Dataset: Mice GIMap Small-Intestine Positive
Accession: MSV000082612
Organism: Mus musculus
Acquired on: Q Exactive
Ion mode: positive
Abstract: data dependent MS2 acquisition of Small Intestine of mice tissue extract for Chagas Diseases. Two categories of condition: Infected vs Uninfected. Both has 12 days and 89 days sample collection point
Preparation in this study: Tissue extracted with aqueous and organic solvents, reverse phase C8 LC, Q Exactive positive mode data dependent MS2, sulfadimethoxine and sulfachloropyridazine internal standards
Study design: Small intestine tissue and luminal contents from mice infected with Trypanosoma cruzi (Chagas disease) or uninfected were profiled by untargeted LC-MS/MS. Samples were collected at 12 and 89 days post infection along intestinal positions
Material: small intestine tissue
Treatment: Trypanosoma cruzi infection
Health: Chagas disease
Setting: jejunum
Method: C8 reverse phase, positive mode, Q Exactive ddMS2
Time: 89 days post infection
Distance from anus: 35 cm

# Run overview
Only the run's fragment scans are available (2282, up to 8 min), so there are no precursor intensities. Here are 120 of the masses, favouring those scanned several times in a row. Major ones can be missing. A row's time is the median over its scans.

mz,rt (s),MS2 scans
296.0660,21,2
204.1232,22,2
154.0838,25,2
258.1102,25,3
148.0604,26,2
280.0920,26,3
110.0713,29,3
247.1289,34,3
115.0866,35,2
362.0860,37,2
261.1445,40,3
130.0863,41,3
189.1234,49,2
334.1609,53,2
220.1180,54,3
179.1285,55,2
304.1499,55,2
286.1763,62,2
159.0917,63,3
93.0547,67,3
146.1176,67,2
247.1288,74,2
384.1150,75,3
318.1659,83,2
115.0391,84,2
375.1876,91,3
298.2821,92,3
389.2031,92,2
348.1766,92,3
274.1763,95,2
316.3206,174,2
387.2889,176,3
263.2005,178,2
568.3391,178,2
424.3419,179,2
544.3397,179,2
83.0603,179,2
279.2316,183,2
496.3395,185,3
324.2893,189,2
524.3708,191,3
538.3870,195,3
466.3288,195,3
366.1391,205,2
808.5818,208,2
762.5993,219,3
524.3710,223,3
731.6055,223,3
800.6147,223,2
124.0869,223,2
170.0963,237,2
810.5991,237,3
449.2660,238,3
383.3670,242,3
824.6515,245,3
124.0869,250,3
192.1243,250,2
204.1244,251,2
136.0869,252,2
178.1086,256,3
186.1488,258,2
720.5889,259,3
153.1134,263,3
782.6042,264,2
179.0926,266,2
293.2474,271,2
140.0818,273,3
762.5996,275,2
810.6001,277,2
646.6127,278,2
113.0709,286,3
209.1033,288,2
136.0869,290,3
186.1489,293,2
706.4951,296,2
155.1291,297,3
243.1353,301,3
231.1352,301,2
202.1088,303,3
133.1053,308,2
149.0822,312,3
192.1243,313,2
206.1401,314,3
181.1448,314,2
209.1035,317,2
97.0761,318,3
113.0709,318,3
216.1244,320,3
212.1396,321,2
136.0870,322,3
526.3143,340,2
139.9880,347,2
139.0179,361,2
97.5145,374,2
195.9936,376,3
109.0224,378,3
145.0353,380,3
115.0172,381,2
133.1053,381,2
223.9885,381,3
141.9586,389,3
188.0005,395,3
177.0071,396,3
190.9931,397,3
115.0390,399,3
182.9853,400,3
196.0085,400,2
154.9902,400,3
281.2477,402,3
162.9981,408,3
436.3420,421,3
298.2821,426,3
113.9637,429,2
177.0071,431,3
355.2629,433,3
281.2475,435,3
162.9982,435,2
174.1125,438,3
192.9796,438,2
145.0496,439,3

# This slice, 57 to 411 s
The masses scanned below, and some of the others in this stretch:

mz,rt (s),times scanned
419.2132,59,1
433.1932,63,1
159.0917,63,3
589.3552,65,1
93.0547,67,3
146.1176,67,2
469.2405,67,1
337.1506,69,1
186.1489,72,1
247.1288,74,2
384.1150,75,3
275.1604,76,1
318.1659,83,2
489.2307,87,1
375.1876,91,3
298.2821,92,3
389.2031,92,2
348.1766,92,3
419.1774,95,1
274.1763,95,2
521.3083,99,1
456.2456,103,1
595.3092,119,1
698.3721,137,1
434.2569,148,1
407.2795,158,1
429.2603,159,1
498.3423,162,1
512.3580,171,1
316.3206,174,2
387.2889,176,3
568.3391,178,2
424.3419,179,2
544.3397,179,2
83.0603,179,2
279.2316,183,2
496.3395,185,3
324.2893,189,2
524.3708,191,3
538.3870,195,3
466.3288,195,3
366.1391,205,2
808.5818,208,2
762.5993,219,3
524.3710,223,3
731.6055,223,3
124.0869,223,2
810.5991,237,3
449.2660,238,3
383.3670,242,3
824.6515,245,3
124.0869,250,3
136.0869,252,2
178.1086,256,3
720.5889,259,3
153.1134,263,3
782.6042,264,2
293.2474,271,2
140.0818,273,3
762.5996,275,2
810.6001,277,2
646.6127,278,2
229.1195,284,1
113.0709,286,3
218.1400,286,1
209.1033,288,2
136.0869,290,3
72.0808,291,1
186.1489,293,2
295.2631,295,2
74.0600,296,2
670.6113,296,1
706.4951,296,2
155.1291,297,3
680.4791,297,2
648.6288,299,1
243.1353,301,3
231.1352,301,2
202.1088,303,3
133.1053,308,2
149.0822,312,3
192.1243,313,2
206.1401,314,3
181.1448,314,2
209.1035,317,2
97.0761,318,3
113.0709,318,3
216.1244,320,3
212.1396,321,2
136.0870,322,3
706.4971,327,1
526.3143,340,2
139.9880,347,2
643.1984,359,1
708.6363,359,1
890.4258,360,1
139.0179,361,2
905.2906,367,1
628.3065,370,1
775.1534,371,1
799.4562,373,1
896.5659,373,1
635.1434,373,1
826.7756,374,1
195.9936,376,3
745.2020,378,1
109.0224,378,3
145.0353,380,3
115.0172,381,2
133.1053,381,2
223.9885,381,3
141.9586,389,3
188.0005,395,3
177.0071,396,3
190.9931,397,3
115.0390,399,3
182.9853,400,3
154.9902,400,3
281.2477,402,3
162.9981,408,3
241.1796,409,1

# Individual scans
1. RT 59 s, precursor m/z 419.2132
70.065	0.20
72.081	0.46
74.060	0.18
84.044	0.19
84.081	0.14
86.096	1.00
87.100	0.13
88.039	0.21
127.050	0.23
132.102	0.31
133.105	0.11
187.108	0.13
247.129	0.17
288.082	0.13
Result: Ion C17H31N4O8+, likely [M+H]+ of C17H30N4O8; structure open. Confidence 0.89.
Peaks: 288.082 C10H14N3O7+ (C7H17NO lost) | 247.129 C10H19N2O5+ (C7H12N2O3 lost) | 187.108 C8H15N2O3+ | 132.102 C6H14NO2+ | 127.050 C5H7N2O2+ | 88.039 C3H6NO2+ | 86.096 C5H12N+ | 84.081 C5H10N+ | 84.044 C4H6NO+ | 74.060 C3H8NO+ | 72.081 C4H10N+ | 70.065 C4H8N+

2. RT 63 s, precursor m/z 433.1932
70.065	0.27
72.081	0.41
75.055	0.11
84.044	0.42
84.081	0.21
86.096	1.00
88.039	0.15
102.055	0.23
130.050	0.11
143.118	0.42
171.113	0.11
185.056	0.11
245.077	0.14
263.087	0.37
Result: Ion C17H29N4O9+, likely [M+H]+ of C17H28N4O9; structure open. Confidence 0.97.
Peaks: 263.087 C9H15N2O7+ (C8H14N2O2 lost) | 245.077 C9H13N2O6+ (C8H16N2O3 lost) | 185.056 C7H9N2O4+ | 171.113 C8H15N2O2+ | 143.118 C7H15N2O+ | 130.050 C5H8NO3+ | 102.055 C4H8NO2+ | 88.039 C3H6NO2+ | 86.096 C5H12N+ | 84.081 C5H10N+ | 84.044 C4H6NO+ | 75.055 C2H7N2O+ | 72.081 C4H10N+ | 70.065 C4H8N+

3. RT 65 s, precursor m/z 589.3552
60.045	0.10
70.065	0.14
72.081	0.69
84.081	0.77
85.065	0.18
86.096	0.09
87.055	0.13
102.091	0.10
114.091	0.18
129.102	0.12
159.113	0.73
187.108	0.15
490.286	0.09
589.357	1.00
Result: Ion formula probably C26H49N6O9+. This ion alone may not settle the call. Confidence 0.69.
Peaks: 589.357 C26H49N6O9+ precursor | 490.286 C21H40N5O8+ (C5H9NO lost) | 187.108 C8H15N2O3+ | 159.113 C7H15N2O2+ | 129.102 C6H13N2O+ | 114.091 C6H12NO+ | 102.091 C5H12NO+ | 87.055 C3H7N2O+ | 86.096 C5H12N+ | 85.065 C5H9O+ | 84.081 C5H10N+ | 72.081 C4H10N+ | 70.065 C4H8N+ | 60.045 C2H6NO+

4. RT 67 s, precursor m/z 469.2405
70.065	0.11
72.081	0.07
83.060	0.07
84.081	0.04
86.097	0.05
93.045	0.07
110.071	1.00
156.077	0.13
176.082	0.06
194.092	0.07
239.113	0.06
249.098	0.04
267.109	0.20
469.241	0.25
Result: Ion C20H33N6O7+, likely [M+H]+ of C20H32N6O7; structure open. Confidence 0.99. Likely class: Polypeptides.
Chance of each structure for C20H32N6O7 [M+H]+: CC(C)CC(NC(=O)C(C)NC(=O)C(CCC(=O)O)NC(=O)C(N)Cc1cnc[nH]1)C(=O)O (in silico): 0.11 | CCC(C)C(NC(=O)C(C)NC(=O)C(CCC(=O)O)NC(=O)C(N)Cc1cnc[nH]1)C(=O)O (in silico): 0.07 | other: 0.82
Peaks: 469.241 C20H33N6O7+ precursor | 267.109 C11H15N4O4+ | 194.092 C9H12N3O2+ | 176.082 C9H10N3O+ | 156.077 C6H10N3O2+ | 110.071 C5H8N3+ | 93.045 C5H5N2+ | 86.097 C5H12N+ | 84.081 C5H10N+ | 83.060 C4H7N2+ | 72.081 C4H10N+ | 70.065 C4H8N+

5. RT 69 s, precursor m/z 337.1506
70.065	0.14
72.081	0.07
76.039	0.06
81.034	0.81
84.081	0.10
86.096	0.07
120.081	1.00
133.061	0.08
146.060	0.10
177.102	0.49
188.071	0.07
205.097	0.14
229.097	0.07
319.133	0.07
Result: Ion C15H21N4O5+, likely [M+H]+ of C15H20N4O5; structure open. Confidence 0.98.
Peaks: 229.097 C13H13N2O2+ (C2H8N2O3 lost) | 205.097 C11H13N2O2+ (C4H8N2O3 lost) | 188.071 C11H10NO2+ (C4H11N3O3 lost) | 177.102 C10H13N2O+ (C5H8N2O4 lost) | 146.060 C9H8NO+ (C6H13N3O4 lost) | 133.061 C4H9N2O3+ | 120.081 C8H10N+ | 86.096 C5H12N+ | 84.081 C5H10N+ | 81.034 C5H5O+ | 76.039 C2H6NO2+ | 72.081 C4H10N+ | 70.065 C4H8N+

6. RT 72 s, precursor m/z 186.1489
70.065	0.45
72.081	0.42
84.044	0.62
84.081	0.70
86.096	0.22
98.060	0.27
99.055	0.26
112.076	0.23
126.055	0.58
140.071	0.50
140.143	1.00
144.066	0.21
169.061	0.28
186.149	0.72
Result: Ion C10H20NO2+, likely [M+H]+ of C10H19NO2; structure open. Confidence 0.78.
Chance of each structure for C10H19NO2 [M+H]+: 3-methyl-2-(pent-4-enylamino)butanoic acid, C=CCCCNC(C(=O)O)C(C)C: 0.06 | 2-(cyclopentylamino)-3-methylbutanoic acid, CC(C)C(NC1CCCC1)C(=O)O: 0.05 | 3-methyl-2-(3-methylbut-2-enylamino)butanoic acid, CC(C)=CCNC(C(=O)O)C(C)C: 0.04 | other: 0.85
Peaks: 186.149 C10H20NO2+ precursor | 140.143 C9H18N+ (CH2O2 lost) | 112.076 C6H10NO+ (C4H10O lost) | 98.060 C5H8NO+ (C5H12O lost) | 86.096 C5H12N+ (C5H8O2 lost) | 84.081 C5H10N+ (C5H10O2 lost) | 84.044 C4H6NO+ (C6H14O lost) | 72.081 C4H10N+ (C6H10O2 lost) | 70.065 C4H8N+ (C6H12O2 lost)

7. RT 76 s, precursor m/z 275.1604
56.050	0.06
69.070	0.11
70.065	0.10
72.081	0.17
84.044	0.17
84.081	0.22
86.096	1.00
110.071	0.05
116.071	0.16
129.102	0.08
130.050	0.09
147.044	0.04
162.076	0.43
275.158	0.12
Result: Level 3: related to the [M+H]+ ion of Leu-Glu, CC(C)CC(N)C(=O)NC(CCC(=O)O)C(=O)O, with +CH2 (+14.0157 Da). That gives C12H22N2O5 ([M+H]+). Suggests one more CH2 (methylated form or homolog). The link is tentative.
Peaks: 275.158 C12H23N2O5+ precursor | 162.076 C6H12NO4+ (C6H11NO lost) | 130.050 C5H8NO3+ (C7H15NO2 lost) | 129.102 C6H13N2O+ (C6H10O4 lost) | 116.071 C5H10NO2+ (C7H13NO3 lost) | 86.096 C5H12N+ (C7H11NO5 lost) | 84.081 C5H10N+ (C7H13NO5 lost) | 84.044 C4H6NO+ (C8H17NO4 lost) | 72.081 C4H10N+ | 70.065 C4H8N+ | 69.070 C5H9+

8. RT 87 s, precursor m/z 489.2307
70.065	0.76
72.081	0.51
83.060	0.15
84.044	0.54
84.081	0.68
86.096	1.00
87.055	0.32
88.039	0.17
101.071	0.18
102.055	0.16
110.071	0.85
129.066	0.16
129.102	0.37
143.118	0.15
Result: Fragments with one fitting formula: 143.118 C7H15N2O+, 129.102 C6H13N2O+, 129.066 C5H9N2O2+, 110.071 C5H8N3+, 102.055 C4H8NO2+, 101.071 C4H9N2O+, 88.039 C3H6NO2+, 87.055 C3H7N2O+, 86.096 C5H12N+, 84.081 C5H10N+, 84.044 C4H6NO+, 83.060 C4H7N2+, 72.081 C4H10N+, 70.065 C4H8N+. Often a marker: 110.071 (histidine immonium), 86.096 (leucine or isoleucine immonium), 84.081 (lysine or pipecolate immonium); isomers are possible.

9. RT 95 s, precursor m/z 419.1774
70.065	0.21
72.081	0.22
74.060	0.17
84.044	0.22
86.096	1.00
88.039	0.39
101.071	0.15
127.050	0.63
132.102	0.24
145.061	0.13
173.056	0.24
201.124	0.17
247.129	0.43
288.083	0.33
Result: Ion C16H27N4O9+, likely [M+H]+ of C16H26N4O9; structure open. Confidence 0.95.
Chance of each structure for C16H26N4O9 [M+H]+: CC(C)CC(NC(=O)C(CC(=O)O)NC(=O)C(CC(=O)O)NC(=O)CN)C(=O)O (in silico): 0.07 | CCC(C)C(NC(=O)C(CC(=O)O)NC(=O)C(CC(=O)O)NC(=O)CN)C(=O)O (in silico): 0.05 | other: 0.88
Peaks: 288.083 C10H14N3O7+ (C6H13NO2 lost) | 247.129 C10H19N2O5+ (C6H8N2O4 lost) | 201.124 C9H17N2O3+ | 173.056 C6H9N2O4+ | 145.061 C5H9N2O3+ | 132.102 C6H14NO2+ | 127.050 C5H7N2O2+ | 101.071 C4H9N2O+ | 88.039 C3H6NO2+ | 86.096 C5H12N+ | 84.044 C4H6NO+ | 74.060 C3H8NO+ | 72.081 C4H10N+ | 70.065 C4H8N+

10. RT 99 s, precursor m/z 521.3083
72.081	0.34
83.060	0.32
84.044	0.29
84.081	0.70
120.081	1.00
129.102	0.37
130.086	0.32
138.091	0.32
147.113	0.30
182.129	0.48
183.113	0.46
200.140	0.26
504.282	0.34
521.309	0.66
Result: Ion C25H41N6O6+, likely [M+H]+ of C25H40N6O6; structure open. Confidence 0.99.
Chance of each structure for C25H40N6O6 [M+H]+: CC(C)C(NC(=O)C(N)CCC(N)=O)C(=O)NC(Cc1ccccc1)C(=O)NC(CCCCN)C(=O)O (in silico): 0.22 | other: 0.78
Peaks: 521.309 C25H41N6O6+ precursor | 504.282 C25H38N5O6+ (NH3 lost) | 200.140 C9H18N3O2+ | 183.113 C9H15N2O2+ | 182.129 C9H16N3O+ | 147.113 C6H15N2O2+ | 138.091 C8H12NO+ | 130.086 C6H12NO2+ | 129.102 C6H13N2O+ | 120.081 C8H10N+ | 84.081 C5H10N+ | 84.044 C4H6NO+ | 83.060 C4H7N2+ | 72.081 C4H10N+

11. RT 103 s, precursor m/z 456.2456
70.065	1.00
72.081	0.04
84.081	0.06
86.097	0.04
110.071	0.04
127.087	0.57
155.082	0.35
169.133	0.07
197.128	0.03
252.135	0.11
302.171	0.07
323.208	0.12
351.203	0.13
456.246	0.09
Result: Ion C20H34N5O7+, likely [M+H]+ of C20H33N5O7; structure open. Confidence 1.00.
Chance of each structure for C20H33N5O7 [M+H]+: CC(C)C(NC(=O)C1CCCN1C(=O)C1CCCN1C(=O)CN)C(=O)NC(CO)C(=O)O (in silico): 0.22 | other: 0.78
Peaks: 456.246 C20H34N5O7+ precursor | 351.203 C17H27N4O4+ (C3H7NO3 lost) | 302.171 C13H24N3O5+ (C7H10N2O2 lost) | 252.135 C12H18N3O3+ | 169.133 C9H17N2O+ | 155.082 C7H11N2O2+ | 127.087 C6H11N2O+ | 84.081 C5H10N+ | 72.081 C4H10N+ | 70.065 C4H8N+

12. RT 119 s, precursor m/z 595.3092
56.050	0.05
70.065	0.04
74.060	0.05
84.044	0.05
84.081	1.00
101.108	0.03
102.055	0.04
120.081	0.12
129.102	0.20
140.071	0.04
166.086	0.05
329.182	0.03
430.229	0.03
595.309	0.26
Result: Composition C27H43N6O9+; not identified further. Confidence 0.99. Likely class: Carboxylic acids and derivatives.
Peaks: 595.309 C27H43N6O9+ precursor | 166.086 C9H12NO2+ | 129.102 C6H13N2O+ | 120.081 C8H10N+ | 84.081 C5H10N+ | 84.044 C4H6NO+ | 74.060 C3H8NO+ | 70.065 C4H8N+ | 56.050 C3H6N+

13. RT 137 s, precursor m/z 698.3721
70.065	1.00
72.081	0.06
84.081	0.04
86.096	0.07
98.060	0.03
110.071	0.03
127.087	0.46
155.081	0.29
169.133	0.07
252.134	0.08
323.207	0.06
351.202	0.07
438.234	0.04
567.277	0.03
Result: Ion C31H52N7O11+, likely [M+H]+ of C31H51N7O11; structure open. Confidence 0.91.
Chance of each structure for C31H51N7O11 [M+H]+: CCC(C)C(NC(=O)C(CCC(=O)O)NC(=O)C(CO)NC(=O)C(NC(=O)C1CCCN1C(=O)C1CCCN1C(=O)CN)C(C)C)C(=O)O (in silico): 0.07 | CC(C)CC(NC(=O)C(CCC(=O)O)NC(=O)C(CO)NC(=O)C(NC(=O)C1CCCN1C(=O)C1CCCN1C(=O)CN)C(C)C)C(=O)O (in silico): 0.06 | other: 0.87
Peaks: 252.134 C12H18N3O3+ | 169.133 C9H17N2O+ | 155.081 C7H11N2O2+ | 127.087 C6H11N2O+ | 86.096 C5H12N+ | 72.081 C4H10N+ | 70.065 C4H8N+

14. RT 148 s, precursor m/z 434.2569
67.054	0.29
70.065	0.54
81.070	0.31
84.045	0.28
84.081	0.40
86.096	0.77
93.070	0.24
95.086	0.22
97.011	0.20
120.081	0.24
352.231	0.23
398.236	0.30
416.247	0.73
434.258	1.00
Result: Ion C21H40NO6S+, likely [M+H]+ of C21H39NO6S; structure open. This scan alone may not settle the call. Confidence 0.70.
Peaks: 434.258 C21H40NO6S+ precursor | 416.247 C21H38NO5S+ (H2O lost) | 398.236 C21H36NO4S+ (2 H2O lost) | 352.231 C20H34NO2S+ | 120.081 C8H10N+ | 97.011 C5H5S+ | 95.086 C7H11+ | 93.070 C7H9+ | 86.096 C5H12N+ | 84.081 C5H10N+ | 84.045 C4H6NO+ | 81.070 C6H9+ | 70.065 C4H8N+ | 67.054 C5H7+

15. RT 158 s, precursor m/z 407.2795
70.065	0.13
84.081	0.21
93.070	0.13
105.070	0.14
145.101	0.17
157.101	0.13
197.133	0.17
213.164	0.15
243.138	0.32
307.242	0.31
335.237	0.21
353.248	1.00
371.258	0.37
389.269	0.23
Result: C24H38O5, seen as [M+H]+. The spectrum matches 3-alpha-7-beta-12-keto, CC(CCC(=O)O)C1CCC2C3C(O)CC4CC(O)CCC4(C)C3CC(=O)C12C (MSI level 2).
Peaks: 389.269 C24H37O4+ (H2O lost) | 371.258 C24H35O3+ (2 H2O lost) | 353.248 C24H33O2+ (3 H2O lost) | 335.237 C24H31O+ | 307.242 C23H31+ | 213.164 C16H21+ (C8H18O5 lost) | 197.133 C15H17+ | 157.101 C12H13+ | 145.101 C11H13+ | 105.070 C8H9+ | 93.070 C7H9+

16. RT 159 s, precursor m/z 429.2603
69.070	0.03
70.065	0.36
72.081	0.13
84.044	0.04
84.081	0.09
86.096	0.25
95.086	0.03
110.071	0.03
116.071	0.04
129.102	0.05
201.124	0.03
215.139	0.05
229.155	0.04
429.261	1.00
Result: Appears at about the same time as scan 15, and together they fit one molecule, C24H38O5, as [M+H]+ there and [M+Na]+ here. Going by this scan only: Fragments with one fitting formula: 129.102 C6H13N2O+, 116.071 C5H10NO2+, 110.071 C5H8N3+, 95.086 C7H11+, 86.096 C5H12N+, 84.081 C5H10N+, 84.044 C4H6NO+, 72.081 C4H10N+, 70.065 C4H8N+, 69.070 C5H9+. Often a marker: 86.096 (leucine or isoleucine immonium), 84.081 (lysine or pipecolate immonium), 70.065 (proline immonium); isomers are possible. Candidate ion formulas, none certain: C21H37N2O7+, score 0.22.

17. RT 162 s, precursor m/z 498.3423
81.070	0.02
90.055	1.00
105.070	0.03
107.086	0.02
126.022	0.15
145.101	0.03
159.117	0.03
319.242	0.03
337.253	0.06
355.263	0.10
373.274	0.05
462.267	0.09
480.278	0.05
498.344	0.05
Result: Precursor ion composition C27H48NO7+; no structure assigned.
Peaks: 498.344 C27H48NO7+ precursor | 373.274 C24H37O3+ | 355.263 C24H35O2+ | 337.253 C24H33O+ | 90.055 C3H8NO2+

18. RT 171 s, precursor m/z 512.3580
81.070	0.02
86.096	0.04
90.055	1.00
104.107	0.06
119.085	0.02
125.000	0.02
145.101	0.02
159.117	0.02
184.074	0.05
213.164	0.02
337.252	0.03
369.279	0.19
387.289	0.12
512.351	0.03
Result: Candidate ion formulas, none certain: C28H50NO7+, score 0.87. Under C28H50NO7+: assigned product ions: 387.289 C25H39O3+, 369.279 C25H37O2+, 104.107 C5H14NO+, 90.055 C3H8NO2+.

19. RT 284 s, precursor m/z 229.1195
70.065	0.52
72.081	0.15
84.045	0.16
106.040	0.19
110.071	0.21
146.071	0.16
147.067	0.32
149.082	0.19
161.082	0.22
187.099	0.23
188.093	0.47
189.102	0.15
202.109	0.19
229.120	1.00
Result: Ion formula probably C11H13N6+. Confidence 0.51.
Peaks: 229.120 C11H13N6+ precursor | 202.109 C10H12N5+ (HCN lost) | 189.102 C9H11N5+• | 188.093 C9H10N5+ (C2H3N lost) | 187.099 C10H11N4+ (CH2N2 lost) | 161.082 C8H9N4+ (C3H4N2 lost) | 149.082 C7H9N4+ (C4H4N2 lost) | 147.067 C7H7N4+ (C4H6N2 lost) | 146.071 C8H8N3+ (C3H5N3 lost) | 110.071 C5H8N3+ (C6H5N3 lost) | 106.040 C5H4N3+ (C6H9N3 lost) | 70.065 C4H8N+ (C7H5N5 lost)

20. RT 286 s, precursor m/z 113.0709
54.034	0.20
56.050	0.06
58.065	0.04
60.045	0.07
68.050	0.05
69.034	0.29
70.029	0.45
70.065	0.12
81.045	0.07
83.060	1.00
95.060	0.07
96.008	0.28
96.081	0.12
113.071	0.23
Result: Ion C5H9N2O+, likely [M+H]+ of C5H8N2O; structure open. Confidence 0.73.
Chance of each structure for C5H8N2O [M+H]+: 2H-pyrimidin-1-ylmethanol, OCN1C=CC=NC1: 0.13 | other: 0.87
Peaks: 113.071 C5H9N2O+ precursor | 95.060 C5H7N2+ (H2O lost) | 83.060 C4H7N2+ (CH2O lost) | 81.045 C4H5N2+ (CH4O lost) | 70.065 C4H8N+ (HNCO lost) | 70.029 C3H4NO+ (C2H5N lost) | 69.034 C4H5O+ (CH4N2 lost) | 68.050 C4H6N+ (CH3NO lost) | 60.045 C2H6NO+ (C3H3N lost) | 56.050 C3H6N+ (C2H3NO lost) | 54.034 C3H4N+ (C2H5NO lost)

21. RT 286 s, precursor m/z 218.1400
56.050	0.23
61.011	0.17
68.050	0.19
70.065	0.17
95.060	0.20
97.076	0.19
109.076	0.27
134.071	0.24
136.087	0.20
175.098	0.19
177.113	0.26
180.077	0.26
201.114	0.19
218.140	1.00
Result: Composition C11H16N5+; not identified further. This scan alone may not settle the call. Confidence 0.93.
Peaks: 218.140 C11H16N5+ precursor | 201.114 C11H13N4+ (NH3 lost) | 175.098 C9H11N4+ (C2H5N lost) | 136.087 C7H10N3+ (C4H6N2 lost) | 134.071 C7H8N3+ (C4H8N2 lost) | 109.076 C6H9N2+ (C5H7N3 lost) | 97.076 C5H9N2+ (C6H7N3 lost) | 95.060 C5H7N2+ (C6H9N3 lost) | 70.065 C4H8N+ (C7H8N4 lost) | 68.050 C4H6N+ (C7H10N4 lost) | 56.050 C3H6N+ (C8H10N4 lost)

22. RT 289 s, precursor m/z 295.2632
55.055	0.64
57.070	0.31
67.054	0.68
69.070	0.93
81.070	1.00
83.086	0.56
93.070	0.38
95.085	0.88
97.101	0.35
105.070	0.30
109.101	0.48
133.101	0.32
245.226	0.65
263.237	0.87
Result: A weak lead: FA 18:1;O methyl ester, C19H36O3, [M+H-H2O]+. Confidence 0.66.
Peaks: 263.237 C18H31O+ (CH4O lost) | 245.226 C18H29+ | 133.101 C10H13+ | 109.101 C8H13+ (C11H22O2 lost) | 105.070 C8H9+ | 97.101 C7H13+ (C12H22O2 lost) | 95.085 C7H11+ | 93.070 C7H9+ | 83.086 C6H11+ | 81.070 C6H9+ | 69.070 C5H9+ | 67.054 C5H7+ | 57.070 C4H9+ | 55.055 C4H7+

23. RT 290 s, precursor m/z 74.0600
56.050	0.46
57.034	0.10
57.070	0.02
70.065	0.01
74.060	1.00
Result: Tentatively Aminoacetone, CC(=O)CN (C3H7NO, [M+H]+). Confidence 0.52.
Chance of each structure for C3H7NO [M+H]+: Aminoacetone, CC(=O)CN: 0.52 | other: 0.48
Peaks: 74.060 C3H8NO+ precursor | 57.034 C3H5O+ (NH3 lost) | 56.050 C3H6N+ (H2O lost)

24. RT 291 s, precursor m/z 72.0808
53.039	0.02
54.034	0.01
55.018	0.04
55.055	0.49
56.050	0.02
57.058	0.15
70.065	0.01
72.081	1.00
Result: Composition C4H10N+; not identified further. Confidence 1.00.
Peaks: 72.081 C4H10N+ precursor | 56.050 C3H6N+ (CH4 lost) | 55.055 C4H7+ (NH3 lost)

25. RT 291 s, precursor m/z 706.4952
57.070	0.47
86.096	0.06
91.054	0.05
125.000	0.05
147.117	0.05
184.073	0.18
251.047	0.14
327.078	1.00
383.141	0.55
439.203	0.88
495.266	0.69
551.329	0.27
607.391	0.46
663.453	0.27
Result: Fragments with one fitting formula: 147.117 C11H15+, 86.096 C5H12N+, 57.070 C4H9+.

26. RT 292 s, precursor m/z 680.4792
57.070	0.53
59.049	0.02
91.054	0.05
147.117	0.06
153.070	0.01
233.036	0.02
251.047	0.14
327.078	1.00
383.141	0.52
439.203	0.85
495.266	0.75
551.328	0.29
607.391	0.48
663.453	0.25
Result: [M+NH4]+ of C42H63O4P, probably Tris(2,4-di-tert-butylphenyl)phosphate, CC(C)(C)c1ccc(OP(=O)(Oc2ccc(C(C)(C)C)cc2C(C)(C)C)Oc2ccc(C(C)(C)C)cc2C(C)(C)C)c(C(C)(C)C)c1. Confidence 0.71. Likely class: Organic phosphoric acids and derivatives.
Chance of each structure for C42H63O4P [M+NH4]+: Tris(2,4-di-tert-butylphenyl)phosphate, CC(C)(C)c1ccc(OP(=O)(Oc2ccc(C(C)(C)C)cc2C(C)(C)C)Oc2ccc(C(C)(C)C)cc2C(C)(C)C)c(C(C)(C)C)c1: 0.71 | other: 0.29
Peaks: 663.453 C42H64O4P+ (NH3 lost) | 607.391 C38H56O4P+ (C4H11N lost) | 551.328 C34H48O4P+ (C8H19N lost) | 495.266 C30H40O4P+ (C12H27N lost) | 439.203 C26H32O4P+ | 383.141 C22H24O4P+ | 327.078 C18H16O4P+ | 251.047 C12H12O4P+ | 147.117 C11H15+ | 91.054 C7H7+ | 57.070 C4H9+ (piece *C(C)(C)C)

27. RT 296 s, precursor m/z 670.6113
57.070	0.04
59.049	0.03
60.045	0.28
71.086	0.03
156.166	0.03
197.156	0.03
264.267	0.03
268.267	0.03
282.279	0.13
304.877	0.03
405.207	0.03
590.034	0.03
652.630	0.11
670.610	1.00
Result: A weak lead: Cer 42:2;O2, C42H81NO3, [M+Na]+. Confidence 0.60.
Peaks: 670.610 C42H81NNaO3+ precursor | 282.279 C18H36NO+ | 71.086 C5H11+ | 60.045 C2H6NO+ | 59.049 C3H7O+ | 57.070 C4H9+

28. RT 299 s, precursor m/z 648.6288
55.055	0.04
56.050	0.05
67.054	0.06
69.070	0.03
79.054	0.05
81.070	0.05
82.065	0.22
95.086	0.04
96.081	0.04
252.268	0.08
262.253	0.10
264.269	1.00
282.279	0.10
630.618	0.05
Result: Elutes with scan 27, and the two masses fit one molecule, C42H81NO3, as [M+Na]+ there and [M+H]+ here. The fragments point to ceramide: Cer 18:1;O2/24:1, C42H81NO3, [M+H]+.
Peaks: 630.618 C42H80NO2+ (H2O lost) | 282.279 C18H36NO+ | 264.269 C18H34N+ | 262.253 C18H32N+ | 252.268 C17H34N+ | 96.081 C6H10N+ | 82.065 C5H8N+ | 81.070 C6H9+ | 79.054 C6H7+ | 67.054 C5H7+ | 56.050 C3H6N+

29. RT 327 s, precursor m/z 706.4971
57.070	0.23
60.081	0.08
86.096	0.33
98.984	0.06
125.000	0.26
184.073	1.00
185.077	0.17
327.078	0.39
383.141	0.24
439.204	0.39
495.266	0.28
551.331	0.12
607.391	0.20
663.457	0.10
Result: Fragments with one fitting formula: 86.096 C5H12N+, 60.081 C3H10N+, 57.070 C4H9+.

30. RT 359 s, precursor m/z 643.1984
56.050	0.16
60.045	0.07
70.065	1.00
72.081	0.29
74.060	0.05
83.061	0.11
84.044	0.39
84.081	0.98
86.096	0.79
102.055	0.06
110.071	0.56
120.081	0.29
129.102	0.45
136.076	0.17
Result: Fragments with one fitting formula: 136.076 C8H10NO+, 129.102 C6H13N2O+, 120.081 C8H10N+, 110.071 C5H8N3+, 102.055 C4H8NO2+, 86.096 C5H12N+, 84.081 C5H10N+, 84.044 C4H6NO+, 83.061 C4H7N2+, 74.060 C3H8NO+, 72.081 C4H10N+, 70.065 C4H8N+, 60.045 C2H6NO+, 56.050 C3H6N+. Often a marker: 136.076 (tyrosine immonium), 120.081 (phenylalanine immonium), 110.071 (histidine immonium); isomers are possible.

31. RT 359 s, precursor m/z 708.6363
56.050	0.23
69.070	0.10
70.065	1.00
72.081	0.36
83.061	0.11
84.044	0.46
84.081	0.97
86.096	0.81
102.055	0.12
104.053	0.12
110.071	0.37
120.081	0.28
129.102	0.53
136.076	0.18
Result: Fragments with one fitting formula: 136.076 C8H10NO+, 129.102 C6H13N2O+, 120.081 C8H10N+, 110.071 C5H8N3+, 102.055 C4H8NO2+, 86.096 C5H12N+, 84.081 C5H10N+, 84.044 C4H6NO+, 83.061 C4H7N2+, 72.081 C4H10N+, 70.065 C4H8N+, 69.070 C5H9+, 56.050 C3H6N+. Often a marker: 136.076 (tyrosine immonium), 120.081 (phenylalanine immonium), 110.071 (histidine immonium); isomers are possible. Candidate ion formulas, none certain: C41H82N5O4+, score 0.10.

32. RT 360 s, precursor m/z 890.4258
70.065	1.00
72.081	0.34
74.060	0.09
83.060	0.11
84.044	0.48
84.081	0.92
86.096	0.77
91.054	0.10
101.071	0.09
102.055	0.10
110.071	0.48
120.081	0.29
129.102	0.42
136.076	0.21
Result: Fragments with one fitting formula: 136.076 C8H10NO+, 129.102 C6H13N2O+, 120.081 C8H10N+, 110.071 C5H8N3+, 102.055 C4H8NO2+, 101.071 C4H9N2O+, 91.054 C7H7+, 86.096 C5H12N+, 84.081 C5H10N+, 84.044 C4H6NO+, 83.060 C4H7N2+, 74.060 C3H8NO+, 72.081 C4H10N+, 70.065 C4H8N+. Often a marker: 136.076 (tyrosine immonium), 120.081 (phenylalanine immonium), 110.071 (histidine immonium); isomers are possible.

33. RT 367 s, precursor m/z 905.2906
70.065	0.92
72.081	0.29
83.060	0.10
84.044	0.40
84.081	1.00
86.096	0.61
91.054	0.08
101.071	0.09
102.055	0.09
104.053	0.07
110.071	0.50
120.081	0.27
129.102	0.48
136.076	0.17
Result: Fragments with one fitting formula: 136.076 C8H10NO+, 129.102 C6H13N2O+, 120.081 C8H10N+, 110.071 C5H8N3+, 102.055 C4H8NO2+, 101.071 C4H9N2O+, 91.054 C7H7+, 86.096 C5H12N+, 84.081 C5H10N+, 84.044 C4H6NO+, 83.060 C4H7N2+, 72.081 C4H10N+, 70.065 C4H8N+. Often a marker: 136.076 (tyrosine immonium), 120.081 (phenylalanine immonium), 110.071 (histidine immonium); isomers are possible.

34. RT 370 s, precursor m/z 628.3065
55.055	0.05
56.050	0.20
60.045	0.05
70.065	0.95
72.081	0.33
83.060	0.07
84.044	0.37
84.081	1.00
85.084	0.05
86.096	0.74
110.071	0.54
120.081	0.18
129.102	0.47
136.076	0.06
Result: Fragments with one fitting formula: 136.076 C8H10NO+, 129.102 C6H13N2O+, 120.081 C8H10N+, 110.071 C5H8N3+, 86.096 C5H12N+, 84.081 C5H10N+, 84.044 C4H6NO+, 83.060 C4H7N2+, 72.081 C4H10N+, 70.065 C4H8N+, 56.050 C3H6N+. Often a marker: 120.081 (phenylalanine immonium), 110.071 (histidine immonium), 86.096 (leucine or isoleucine immonium); isomers are possible.

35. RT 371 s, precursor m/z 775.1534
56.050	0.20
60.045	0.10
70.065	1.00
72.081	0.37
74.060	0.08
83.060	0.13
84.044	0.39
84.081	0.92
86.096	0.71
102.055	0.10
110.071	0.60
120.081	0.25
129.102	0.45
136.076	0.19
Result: Fragments with one fitting formula: 136.076 C8H10NO+, 129.102 C6H13N2O+, 120.081 C8H10N+, 110.071 C5H8N3+, 102.055 C4H8NO2+, 86.096 C5H12N+, 84.081 C5H10N+, 84.044 C4H6NO+, 83.060 C4H7N2+, 74.060 C3H8NO+, 72.081 C4H10N+, 70.065 C4H8N+, 60.045 C2H6NO+, 56.050 C3H6N+. Often a marker: 136.076 (tyrosine immonium), 120.081 (phenylalanine immonium), 110.071 (histidine immonium); isomers are possible.

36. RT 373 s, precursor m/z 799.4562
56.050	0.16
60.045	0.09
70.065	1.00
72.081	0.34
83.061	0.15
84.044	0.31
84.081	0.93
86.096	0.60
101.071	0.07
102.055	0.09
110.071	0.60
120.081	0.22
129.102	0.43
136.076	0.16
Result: Fragments with one fitting formula: 136.076 C8H10NO+, 129.102 C6H13N2O+, 120.081 C8H10N+, 110.071 C5H8N3+, 102.055 C4H8NO2+, 101.071 C4H9N2O+, 86.096 C5H12N+, 84.081 C5H10N+, 84.044 C4H6NO+, 83.061 C4H7N2+, 72.081 C4H10N+, 70.065 C4H8N+, 60.045 C2H6NO+, 56.050 C3H6N+. Often a marker: 136.076 (tyrosine immonium), 120.081 (phenylalanine immonium), 110.071 (histidine immonium); isomers are possible.

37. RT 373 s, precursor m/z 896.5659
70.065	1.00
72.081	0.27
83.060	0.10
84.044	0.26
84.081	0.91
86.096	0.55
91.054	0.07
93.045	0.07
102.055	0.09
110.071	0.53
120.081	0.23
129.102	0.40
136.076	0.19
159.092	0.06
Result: Fragments with one fitting formula: 159.092 C10H11N2+, 136.076 C8H10NO+, 129.102 C6H13N2O+, 120.081 C8H10N+, 110.071 C5H8N3+, 102.055 C4H8NO2+, 93.045 C5H5N2+, 91.054 C7H7+, 86.096 C5H12N+, 84.081 C5H10N+, 84.044 C4H6NO+, 83.060 C4H7N2+, 72.081 C4H10N+, 70.065 C4H8N+. Often a marker: 136.076 (tyrosine immonium), 120.081 (phenylalanine immonium), 110.071 (histidine immonium); isomers are possible.

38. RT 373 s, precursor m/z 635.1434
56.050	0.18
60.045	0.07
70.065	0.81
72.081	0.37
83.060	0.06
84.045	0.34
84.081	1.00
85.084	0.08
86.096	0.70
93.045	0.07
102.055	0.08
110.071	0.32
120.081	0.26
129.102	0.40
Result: Fragments with one fitting formula: 129.102 C6H13N2O+, 120.081 C8H10N+, 110.071 C5H8N3+, 102.055 C4H8NO2+, 93.045 C5H5N2+, 86.096 C5H12N+, 84.081 C5H10N+, 84.045 C4H6NO+, 83.060 C4H7N2+, 72.081 C4H10N+, 70.065 C4H8N+, 60.045 C2H6NO+, 56.050 C3H6N+. Often a marker: 120.081 (phenylalanine immonium), 110.071 (histidine immonium), 86.096 (leucine or isoleucine immonium); isomers are possible.

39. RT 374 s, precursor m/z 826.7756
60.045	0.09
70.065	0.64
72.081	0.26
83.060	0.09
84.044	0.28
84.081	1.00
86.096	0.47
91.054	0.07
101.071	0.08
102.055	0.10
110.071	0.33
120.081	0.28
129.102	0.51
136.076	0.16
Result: Fragments with one fitting formula: 136.076 C8H10NO+, 129.102 C6H13N2O+, 120.081 C8H10N+, 110.071 C5H8N3+, 102.055 C4H8NO2+, 101.071 C4H9N2O+, 91.054 C7H7+, 86.096 C5H12N+, 84.081 C5H10N+, 84.044 C4H6NO+, 83.060 C4H7N2+, 72.081 C4H10N+, 70.065 C4H8N+, 60.045 C2H6NO+. Often a marker: 136.076 (tyrosine immonium), 120.081 (phenylalanine immonium), 110.071 (histidine immonium); isomers are possible.

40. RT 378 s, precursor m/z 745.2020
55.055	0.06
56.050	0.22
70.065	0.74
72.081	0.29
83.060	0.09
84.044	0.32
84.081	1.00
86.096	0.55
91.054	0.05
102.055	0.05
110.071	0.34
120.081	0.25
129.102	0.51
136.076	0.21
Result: Fragments with one fitting formula: 136.076 C8H10NO+, 129.102 C6H13N2O+, 120.081 C8H10N+, 110.071 C5H8N3+, 86.096 C5H12N+, 84.081 C5H10N+, 84.044 C4H6NO+, 83.060 C4H7N2+, 72.081 C4H10N+, 70.065 C4H8N+, 56.050 C3H6N+, 55.055 C4H7+. Often a marker: 136.076 (tyrosine immonium), 120.081 (phenylalanine immonium), 110.071 (histidine immonium); isomers are possible.

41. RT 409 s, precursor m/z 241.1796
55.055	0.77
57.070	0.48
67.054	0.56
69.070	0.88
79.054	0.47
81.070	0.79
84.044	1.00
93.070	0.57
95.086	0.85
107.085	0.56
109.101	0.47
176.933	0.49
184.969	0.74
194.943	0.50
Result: Fragments with one fitting formula: 109.101 C8H13+, 107.085 C8H11+, 95.086 C7H11+, 93.070 C7H9+, 81.070 C6H9+, 79.054 C6H7+, 69.070 C5H9+, 67.054 C5H7+, 57.070 C4H9+, 55.055 C4H7+.

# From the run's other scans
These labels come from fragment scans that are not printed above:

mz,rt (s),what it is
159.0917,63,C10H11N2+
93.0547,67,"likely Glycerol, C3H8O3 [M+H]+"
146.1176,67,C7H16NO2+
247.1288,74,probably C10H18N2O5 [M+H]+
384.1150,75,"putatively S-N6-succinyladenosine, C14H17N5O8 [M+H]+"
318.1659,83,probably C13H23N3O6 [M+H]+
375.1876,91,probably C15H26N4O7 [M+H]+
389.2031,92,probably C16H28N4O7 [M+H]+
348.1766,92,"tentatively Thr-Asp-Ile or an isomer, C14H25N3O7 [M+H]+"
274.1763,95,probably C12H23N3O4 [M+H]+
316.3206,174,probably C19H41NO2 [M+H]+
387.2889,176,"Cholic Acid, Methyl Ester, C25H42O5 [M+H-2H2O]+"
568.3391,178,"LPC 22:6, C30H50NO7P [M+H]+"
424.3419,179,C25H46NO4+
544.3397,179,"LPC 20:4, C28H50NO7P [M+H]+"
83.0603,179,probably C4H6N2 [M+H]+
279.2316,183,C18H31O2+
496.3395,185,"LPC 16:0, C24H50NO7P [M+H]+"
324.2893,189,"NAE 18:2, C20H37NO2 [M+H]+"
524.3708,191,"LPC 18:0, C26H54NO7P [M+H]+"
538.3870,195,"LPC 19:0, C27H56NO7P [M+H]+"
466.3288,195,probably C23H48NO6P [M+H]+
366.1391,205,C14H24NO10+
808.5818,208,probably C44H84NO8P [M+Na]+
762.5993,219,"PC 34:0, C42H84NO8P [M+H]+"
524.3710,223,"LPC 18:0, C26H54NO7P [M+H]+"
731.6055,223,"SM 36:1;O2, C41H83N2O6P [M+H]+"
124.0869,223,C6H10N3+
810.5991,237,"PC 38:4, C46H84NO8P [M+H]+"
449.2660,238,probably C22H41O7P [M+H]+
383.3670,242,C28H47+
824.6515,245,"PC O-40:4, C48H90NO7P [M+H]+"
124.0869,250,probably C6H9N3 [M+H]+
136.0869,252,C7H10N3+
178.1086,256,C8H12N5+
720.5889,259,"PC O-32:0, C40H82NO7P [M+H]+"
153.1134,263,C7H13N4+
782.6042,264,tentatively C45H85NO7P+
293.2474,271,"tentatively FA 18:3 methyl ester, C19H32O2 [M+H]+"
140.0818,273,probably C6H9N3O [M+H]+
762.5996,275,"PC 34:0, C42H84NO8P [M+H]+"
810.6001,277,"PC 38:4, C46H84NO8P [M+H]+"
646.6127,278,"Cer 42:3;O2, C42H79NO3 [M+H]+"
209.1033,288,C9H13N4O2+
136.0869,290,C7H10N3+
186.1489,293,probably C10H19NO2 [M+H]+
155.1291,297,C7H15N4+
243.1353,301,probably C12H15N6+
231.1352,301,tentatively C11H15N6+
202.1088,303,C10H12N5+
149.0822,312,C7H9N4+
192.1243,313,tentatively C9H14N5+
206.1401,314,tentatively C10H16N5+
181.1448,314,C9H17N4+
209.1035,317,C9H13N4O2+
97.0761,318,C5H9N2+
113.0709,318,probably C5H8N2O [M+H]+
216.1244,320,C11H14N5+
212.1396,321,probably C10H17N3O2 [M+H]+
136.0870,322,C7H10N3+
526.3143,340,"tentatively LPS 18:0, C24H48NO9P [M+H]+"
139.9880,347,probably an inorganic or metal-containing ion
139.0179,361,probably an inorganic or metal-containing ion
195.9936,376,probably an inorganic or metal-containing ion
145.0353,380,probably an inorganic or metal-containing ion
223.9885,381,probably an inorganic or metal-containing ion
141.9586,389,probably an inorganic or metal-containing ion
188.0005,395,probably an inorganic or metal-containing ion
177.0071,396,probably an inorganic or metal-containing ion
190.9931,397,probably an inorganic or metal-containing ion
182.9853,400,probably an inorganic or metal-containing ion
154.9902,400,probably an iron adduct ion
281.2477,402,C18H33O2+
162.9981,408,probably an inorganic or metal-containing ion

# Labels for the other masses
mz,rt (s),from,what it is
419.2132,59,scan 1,probably C17H30N4O8 [M+H]+
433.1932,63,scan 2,probably C17H28N4O9 [M+H]+
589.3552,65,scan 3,tentatively C26H49N6O9+
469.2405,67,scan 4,probably C20H32N6O7 [M+H]+
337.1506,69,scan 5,probably C15H20N4O5 [M+H]+
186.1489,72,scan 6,probably C10H19NO2 [M+H]+
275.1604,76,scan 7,probably C12H22N2O5 [M+H]+
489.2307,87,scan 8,unlabelled
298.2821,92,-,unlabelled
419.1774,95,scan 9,probably C16H26N4O9 [M+H]+
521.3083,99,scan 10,probably C25H40N6O6 [M+H]+
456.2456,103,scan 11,probably C20H33N5O7 [M+H]+
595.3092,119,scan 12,C27H43N6O9+
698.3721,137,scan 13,probably C31H51N7O11 [M+H]+
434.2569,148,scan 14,probably C21H39NO6S [M+H]+
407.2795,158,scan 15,"putatively 3-alpha-7-beta-12-keto, C24H38O5 [M+H]+"
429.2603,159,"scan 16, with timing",probably [M+Na]+ of the molecule that gives 407.2795 (putatively 3-alpha-7-beta-12-keto)
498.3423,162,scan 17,C27H48NO7+
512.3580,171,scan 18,unlabelled
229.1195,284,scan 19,tentatively C11H13N6+
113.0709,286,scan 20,probably C5H8N2O [M+H]+
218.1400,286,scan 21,probably C11H16N5+
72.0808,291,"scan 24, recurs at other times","C4H10N+ (perhaps background, or a peak's tail)"
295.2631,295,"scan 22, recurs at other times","tentatively FA 18:1;O methyl ester, C19H36O3 [M+H-H2O]+ (perhaps background, or a peak's tail)"
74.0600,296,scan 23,"tentatively Aminoacetone, C3H7NO [M+H]+"
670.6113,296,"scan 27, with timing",probably [M+Na]+ of the molecule that gives 648.6288 (Cer 18:1;O2/24:1)
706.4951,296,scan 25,unlabelled
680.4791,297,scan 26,"likely Tris(2,4-di-tert-butylphenyl)phosphate, C42H63O4P [M+NH4]+, usually a lab contaminant"
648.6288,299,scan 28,"Cer 18:1;O2/24:1, C42H81NO3 [M+H]+"
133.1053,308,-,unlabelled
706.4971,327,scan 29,unlabelled
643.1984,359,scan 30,unlabelled
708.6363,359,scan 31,unlabelled
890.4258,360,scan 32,unlabelled
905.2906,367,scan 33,unlabelled
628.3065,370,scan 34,unlabelled
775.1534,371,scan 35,unlabelled
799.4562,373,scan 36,unlabelled
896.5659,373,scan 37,unlabelled
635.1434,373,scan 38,unlabelled
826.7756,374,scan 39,unlabelled
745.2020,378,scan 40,unlabelled
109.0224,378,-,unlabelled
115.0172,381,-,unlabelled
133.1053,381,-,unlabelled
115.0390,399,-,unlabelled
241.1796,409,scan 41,unlabelled

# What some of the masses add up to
- At 158 s, 2 masses probably come from one molecule, putatively 3-alpha-7-beta-12-keto (C24H38O5): 407.2795 [M+H]+ and 429.2603 [M+Na]+.
- At 299 s, 2 masses probably come from one molecule, Cer 18:1;O2/24:1 (C42H81NO3): 648.6288 [M+H]+ and 670.6113 [M+Na]+.